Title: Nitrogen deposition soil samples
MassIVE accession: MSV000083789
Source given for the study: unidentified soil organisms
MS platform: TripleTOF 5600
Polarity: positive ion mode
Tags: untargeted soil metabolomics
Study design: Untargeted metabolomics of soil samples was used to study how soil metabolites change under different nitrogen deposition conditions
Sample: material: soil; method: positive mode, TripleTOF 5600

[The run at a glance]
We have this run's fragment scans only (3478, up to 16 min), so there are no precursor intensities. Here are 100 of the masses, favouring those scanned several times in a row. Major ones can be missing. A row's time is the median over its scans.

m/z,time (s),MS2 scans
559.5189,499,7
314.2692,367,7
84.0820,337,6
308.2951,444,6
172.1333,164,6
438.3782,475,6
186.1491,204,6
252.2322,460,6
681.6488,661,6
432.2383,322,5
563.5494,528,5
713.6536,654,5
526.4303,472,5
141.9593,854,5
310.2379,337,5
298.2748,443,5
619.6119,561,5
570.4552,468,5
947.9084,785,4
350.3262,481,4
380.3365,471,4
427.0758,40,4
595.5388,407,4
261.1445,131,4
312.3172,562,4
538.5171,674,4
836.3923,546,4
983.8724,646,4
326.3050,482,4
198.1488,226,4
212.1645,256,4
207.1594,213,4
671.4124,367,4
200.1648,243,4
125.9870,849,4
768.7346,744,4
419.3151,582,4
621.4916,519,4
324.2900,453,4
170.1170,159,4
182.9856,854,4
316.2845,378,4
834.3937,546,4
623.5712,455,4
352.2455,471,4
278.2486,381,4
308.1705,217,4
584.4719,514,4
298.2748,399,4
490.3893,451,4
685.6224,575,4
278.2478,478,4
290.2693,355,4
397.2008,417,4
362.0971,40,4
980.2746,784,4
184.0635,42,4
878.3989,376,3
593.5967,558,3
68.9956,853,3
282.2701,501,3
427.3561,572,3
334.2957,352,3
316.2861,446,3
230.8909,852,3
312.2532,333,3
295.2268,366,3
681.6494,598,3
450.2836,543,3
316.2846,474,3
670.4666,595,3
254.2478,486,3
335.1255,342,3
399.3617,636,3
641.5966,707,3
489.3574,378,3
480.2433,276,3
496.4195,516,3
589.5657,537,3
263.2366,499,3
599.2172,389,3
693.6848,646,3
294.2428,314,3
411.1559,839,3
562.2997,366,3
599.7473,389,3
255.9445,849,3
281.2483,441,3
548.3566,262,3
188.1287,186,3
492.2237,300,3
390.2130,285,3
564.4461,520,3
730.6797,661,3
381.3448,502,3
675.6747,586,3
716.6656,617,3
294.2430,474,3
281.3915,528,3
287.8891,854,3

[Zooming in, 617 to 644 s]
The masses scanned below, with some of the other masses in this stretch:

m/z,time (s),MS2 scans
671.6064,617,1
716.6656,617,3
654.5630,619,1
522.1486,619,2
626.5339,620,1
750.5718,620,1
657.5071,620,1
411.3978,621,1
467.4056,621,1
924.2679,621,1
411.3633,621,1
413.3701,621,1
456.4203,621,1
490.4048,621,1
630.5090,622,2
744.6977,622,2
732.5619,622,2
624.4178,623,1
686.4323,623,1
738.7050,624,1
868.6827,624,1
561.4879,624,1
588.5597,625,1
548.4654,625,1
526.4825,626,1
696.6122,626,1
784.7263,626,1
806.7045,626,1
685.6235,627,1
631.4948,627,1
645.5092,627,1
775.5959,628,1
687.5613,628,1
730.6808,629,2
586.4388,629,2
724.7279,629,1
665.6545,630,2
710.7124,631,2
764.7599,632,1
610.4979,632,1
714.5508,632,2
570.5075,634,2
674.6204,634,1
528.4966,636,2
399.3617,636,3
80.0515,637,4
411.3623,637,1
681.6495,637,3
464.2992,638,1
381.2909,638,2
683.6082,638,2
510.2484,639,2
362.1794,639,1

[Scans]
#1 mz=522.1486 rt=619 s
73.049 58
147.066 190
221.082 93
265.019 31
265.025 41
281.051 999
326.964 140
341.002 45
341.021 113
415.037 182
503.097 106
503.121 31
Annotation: Reads as siloxane background ion.

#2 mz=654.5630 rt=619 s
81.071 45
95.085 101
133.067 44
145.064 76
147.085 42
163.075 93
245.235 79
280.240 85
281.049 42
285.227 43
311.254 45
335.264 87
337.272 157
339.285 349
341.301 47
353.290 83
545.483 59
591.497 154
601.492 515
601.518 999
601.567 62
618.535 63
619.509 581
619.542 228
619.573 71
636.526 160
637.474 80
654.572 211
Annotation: Best ion formula, uncertain: C39H76NO6+. A better scan would help confirm this.

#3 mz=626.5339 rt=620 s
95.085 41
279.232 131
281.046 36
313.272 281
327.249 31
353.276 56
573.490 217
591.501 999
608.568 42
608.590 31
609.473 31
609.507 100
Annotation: Best ion formula, uncertain: C37H72NO6+.
Peak assignments:
- 95.085 C7H11+
- 279.232 C18H31O2+
- 313.272 C19H37O3+
- 573.490 C37H65O4+ (2 H2O + NH3 lost)
- 591.501 C37H67O5+ (H2O + NH3 lost)
- 609.507 C37H69O6+ (NH3 lost)

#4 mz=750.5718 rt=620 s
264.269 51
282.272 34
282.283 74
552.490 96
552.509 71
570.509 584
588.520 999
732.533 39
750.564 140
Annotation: Tentatively the lipid HexCer 34:0;O5 (C40H79NO11, [M+H]+).
Peak assignments:
- 264.269 C18H34N+
- 552.509 C38H66NO+
- 570.509 C34H68NO5+ (C6H12O6 lost)
- 588.520 C34H70NO6+ (C6H10O5 lost)
- 750.564 precursor

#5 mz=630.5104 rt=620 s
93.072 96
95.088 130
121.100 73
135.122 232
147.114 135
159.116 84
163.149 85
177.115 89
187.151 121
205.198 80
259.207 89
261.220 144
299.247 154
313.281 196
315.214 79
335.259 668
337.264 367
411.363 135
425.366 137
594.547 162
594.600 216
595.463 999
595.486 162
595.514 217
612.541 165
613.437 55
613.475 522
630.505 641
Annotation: Ion formula C39H68NO5+; adduct and structure open.

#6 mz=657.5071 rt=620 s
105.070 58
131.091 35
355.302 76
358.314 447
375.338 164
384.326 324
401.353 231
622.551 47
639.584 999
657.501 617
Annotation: Best ion formula, uncertain: C39H70NaO6+. This ion alone may not settle the call. Much of the strong signal is not assigned to this ion.

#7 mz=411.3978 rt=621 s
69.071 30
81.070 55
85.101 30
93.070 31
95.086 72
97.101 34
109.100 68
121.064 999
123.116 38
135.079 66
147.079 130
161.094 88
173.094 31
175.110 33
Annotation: Low-mass fragments fit 81.070 C6H9+. Ranked ion formulas (unconfirmed): C25H51N2O2+, score 0.09. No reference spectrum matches.

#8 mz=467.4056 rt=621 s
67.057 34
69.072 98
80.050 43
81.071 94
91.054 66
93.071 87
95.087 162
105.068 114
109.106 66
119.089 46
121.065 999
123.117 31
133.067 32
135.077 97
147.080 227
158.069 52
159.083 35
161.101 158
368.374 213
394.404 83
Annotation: Best ion formula, uncertain: C27H56NaO4+. This ion alone may not settle the call.

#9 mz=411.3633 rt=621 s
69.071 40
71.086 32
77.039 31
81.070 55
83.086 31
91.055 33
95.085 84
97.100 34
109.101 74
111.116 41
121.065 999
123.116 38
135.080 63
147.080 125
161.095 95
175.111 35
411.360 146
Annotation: Ion formula C29H47O+; adduct and structure open.
Peak assignments:
- 69.071 C5H9+
- 81.070 C6H9+
- 95.085 C7H11+
- 109.101 C8H13+
- 111.116 C8H15+
- 121.065 C8H9O+
- 135.080 C9H11O+
- 147.080 C10H11O+
- 161.095 C11H13O+
- 411.360 precursor
Structure candidates for C29H46O [M+H]+, most likely first:
- stigmast-1,4-dien-3-one, CCC(CCC(C)C1CCC2C3CCC4=CC(=O)C=CC4(C)C3CCC12C)C(C)C: 40%
- 5DFB5B8A-B23B-476A-A16D-E3081D5A7195, CCC(CCC(C)C1CCC2C3CCC4=CC=CC(=O)C4(C)C3CCC12C)C(C)C: 4%
- something else: 56%

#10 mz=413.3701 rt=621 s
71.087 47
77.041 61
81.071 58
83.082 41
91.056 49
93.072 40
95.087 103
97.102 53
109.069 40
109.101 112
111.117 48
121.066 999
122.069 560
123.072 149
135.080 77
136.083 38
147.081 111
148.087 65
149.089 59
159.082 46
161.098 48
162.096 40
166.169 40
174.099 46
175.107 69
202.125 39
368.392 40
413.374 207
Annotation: Best ion formula, uncertain: C29H47O+. The selected precursor is its M+2 isotope peak.

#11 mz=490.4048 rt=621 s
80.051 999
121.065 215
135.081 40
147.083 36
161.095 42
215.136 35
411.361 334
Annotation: Best ion formula, uncertain: C34H52NO+.
Peak assignments:
- 80.051 C5H6N+
- 121.065 C8H9O+
- 135.081 C9H11O+
- 161.095 C11H13O+
- 411.361 C29H47O+ (C5H5N lost)

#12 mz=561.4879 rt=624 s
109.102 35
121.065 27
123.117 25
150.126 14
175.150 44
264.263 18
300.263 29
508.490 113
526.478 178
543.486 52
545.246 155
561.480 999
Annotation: Best ion formula, uncertain: C34H66NaO4+. This ion alone may not settle the call.
Peak assignments:
- 109.102 C8H13+
- 121.065 C8H9O+
- 123.117 C9H15+
- 175.150 C13H19+
- 561.480 precursor

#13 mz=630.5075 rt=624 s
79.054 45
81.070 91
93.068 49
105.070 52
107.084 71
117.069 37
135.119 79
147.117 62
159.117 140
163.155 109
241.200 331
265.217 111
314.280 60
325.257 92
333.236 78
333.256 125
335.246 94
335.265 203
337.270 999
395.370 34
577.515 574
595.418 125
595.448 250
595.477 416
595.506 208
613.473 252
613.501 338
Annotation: Ion formula C39H68NO5+; adduct and structure open.

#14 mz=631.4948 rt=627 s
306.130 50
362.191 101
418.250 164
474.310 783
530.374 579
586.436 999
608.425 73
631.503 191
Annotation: Best ion formula, uncertain: C37H68NaO6+. This ion alone may not settle the call. Much of the strong signal is not assigned to this ion.

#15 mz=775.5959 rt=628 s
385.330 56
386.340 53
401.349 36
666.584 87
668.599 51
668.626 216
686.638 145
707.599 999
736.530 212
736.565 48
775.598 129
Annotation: Tentatively the lipid PC 34:2 (C42H80NO8P, [M+NH4]+).
Peak assignments:
- 385.330 C23H45O4+
- 386.340 C26H44NO+
- 666.584 C37H81NO6P+ (C5H3NO2 lost)
- 668.626 C41H82NO5+ (CH2NO3P lost)
- 775.598 precursor

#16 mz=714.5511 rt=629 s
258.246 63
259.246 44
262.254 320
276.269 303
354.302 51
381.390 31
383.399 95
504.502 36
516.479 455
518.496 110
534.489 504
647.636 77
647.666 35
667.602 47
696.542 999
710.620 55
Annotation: Likely formula C40H75NO9 ([M+H]+, ion C40H76NO9+). Class: Sphingolipids.
Peak assignments:
- 258.246 C15H32NO2+
- 262.254 C18H32N+
- 276.269 C19H34N+
- 354.302 C21H40NO3+
- 516.479 C34H62NO2+ (C6H14O7 lost)
- 518.496 C34H64NO2+ (C6H12O7 lost)
- 534.489 C34H64NO3+ (C6H12O6 lost)
- 696.542 C40H74NO8+ (H2O lost)

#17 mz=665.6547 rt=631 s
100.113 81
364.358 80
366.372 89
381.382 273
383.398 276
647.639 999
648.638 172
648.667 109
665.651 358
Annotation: Likely formula C42H84N2O3 ([M+H]+, ion C42H85N2O3+). Class: Fatty Acyls.
Peak assignments:
- 100.113 C6H14N+
- 364.358 C24H46NO+
- 366.372 C24H48NO+
- 381.382 C24H49N2O+
- 383.398 C24H51N2O+
- 647.639 C42H83N2O2+ (H2O lost)
- 665.651 precursor
Structure candidates for C42H84N2O3 [M+H]+, most likely first:
- CCCCCCCCCCCCCCCCCC(=O)NCCCCCCNC(=O)CCCCCCCCCCC(O)CCCCCC (in silico): 16%
- CCCCCCCCCCCCCCCCCC(=O)NCCCCCCNC(=O)CC(O)CCCCCCCCCCCCCCC (in silico): 4%
- something else: 80%

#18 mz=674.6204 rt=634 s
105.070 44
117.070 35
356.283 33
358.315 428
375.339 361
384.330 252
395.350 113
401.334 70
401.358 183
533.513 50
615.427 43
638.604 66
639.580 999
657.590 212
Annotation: Best ion formula, uncertain: C42H80N3O3+. This ion alone may not settle the call.
Peak assignments:
- 105.070 C8H9+
- 375.339 C24H43N2O+
- 395.350 C25H47O3+
- 533.513 C39H65+
- 638.604 C42H76N3O+ (2 H2O lost)
- 639.580 C42H75N2O2+ (H2O + NH3 lost)
- 657.590 C42H77N2O3+ (NH3 lost)

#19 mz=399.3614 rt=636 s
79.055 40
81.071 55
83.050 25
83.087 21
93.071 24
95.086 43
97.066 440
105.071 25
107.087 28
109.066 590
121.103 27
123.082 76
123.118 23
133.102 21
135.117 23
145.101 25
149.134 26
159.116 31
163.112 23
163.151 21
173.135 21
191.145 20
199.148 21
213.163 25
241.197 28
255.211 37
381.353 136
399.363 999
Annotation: Ion formula C28H47O+; adduct and structure open. Class: Steroids and steroid derivatives.
Peak assignments:
- 79.055 C6H7+
- 81.071 C6H9+
- 83.050 C5H7O+
- 93.071 C7H9+
- 95.086 C7H11+
- 97.066 C6H9O+
- 105.071 C8H9+
- 107.087 C8H11+
- 109.066 C7H9O+
- 123.082 C8H11O+
- 145.101 C11H13+
- 149.134 C11H17+
- 159.116 C12H15+
- 213.163 C16H21+ (C12H26O lost)
- 241.197 C18H25+ (C10H22O lost)
- 255.211 C19H27+ (C9H20O lost)
- 381.353 C28H45+ (H2O lost)
- 399.363 precursor

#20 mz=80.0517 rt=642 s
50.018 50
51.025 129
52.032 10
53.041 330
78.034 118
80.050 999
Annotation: Ion formula C5H6N+; adduct and structure open.

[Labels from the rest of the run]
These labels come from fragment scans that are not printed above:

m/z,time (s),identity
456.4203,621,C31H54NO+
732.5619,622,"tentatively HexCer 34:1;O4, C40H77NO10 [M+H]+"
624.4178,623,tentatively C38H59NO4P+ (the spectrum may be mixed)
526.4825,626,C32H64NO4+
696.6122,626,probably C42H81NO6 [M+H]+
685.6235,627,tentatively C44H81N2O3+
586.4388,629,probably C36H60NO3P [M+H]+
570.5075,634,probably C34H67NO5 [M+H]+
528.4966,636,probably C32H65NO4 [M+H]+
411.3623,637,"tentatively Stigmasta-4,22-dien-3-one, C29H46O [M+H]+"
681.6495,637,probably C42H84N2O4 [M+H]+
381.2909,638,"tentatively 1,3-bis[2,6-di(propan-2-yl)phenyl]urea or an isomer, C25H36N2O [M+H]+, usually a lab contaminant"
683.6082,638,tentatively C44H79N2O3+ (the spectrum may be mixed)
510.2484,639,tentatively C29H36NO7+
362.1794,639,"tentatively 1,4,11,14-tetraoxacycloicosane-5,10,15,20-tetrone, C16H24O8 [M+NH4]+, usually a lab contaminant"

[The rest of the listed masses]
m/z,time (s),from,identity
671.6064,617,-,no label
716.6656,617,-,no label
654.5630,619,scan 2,tentatively C39H76NO6+
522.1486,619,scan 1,probably a siloxane background ion
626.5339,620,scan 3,tentatively C37H72NO6+
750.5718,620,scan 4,"tentatively HexCer 34:0;O5, C40H79NO11 [M+H]+"
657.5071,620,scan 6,tentatively C39H70NaO6+ (the spectrum may be mixed)
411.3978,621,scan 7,no label
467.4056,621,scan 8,tentatively C27H56NaO4+
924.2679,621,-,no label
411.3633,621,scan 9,C29H47O+
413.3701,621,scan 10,perhaps an isotope peak of C29H47O+
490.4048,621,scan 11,tentatively C34H52NO+
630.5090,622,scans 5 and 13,probably C39H68NO5+
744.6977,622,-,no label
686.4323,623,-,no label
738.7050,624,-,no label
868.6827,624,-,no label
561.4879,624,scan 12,tentatively C34H66NaO4+
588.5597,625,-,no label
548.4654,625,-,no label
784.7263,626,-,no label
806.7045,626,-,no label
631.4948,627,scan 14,tentatively C37H68NaO6+ (the spectrum may be mixed)
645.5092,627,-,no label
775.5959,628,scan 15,"tentatively PC 34:2, C42H80NO8P [M+NH4]+"
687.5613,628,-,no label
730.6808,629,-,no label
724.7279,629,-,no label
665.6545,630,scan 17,probably C42H84N2O3 [M+H]+
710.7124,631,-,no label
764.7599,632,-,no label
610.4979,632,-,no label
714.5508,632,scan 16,probably C40H75NO9 [M+H]+
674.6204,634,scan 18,tentatively C42H80N3O3+
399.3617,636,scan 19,C28H47O+
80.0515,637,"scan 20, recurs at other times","probably C5H6N+ (perhaps background, or a peak's tail)"
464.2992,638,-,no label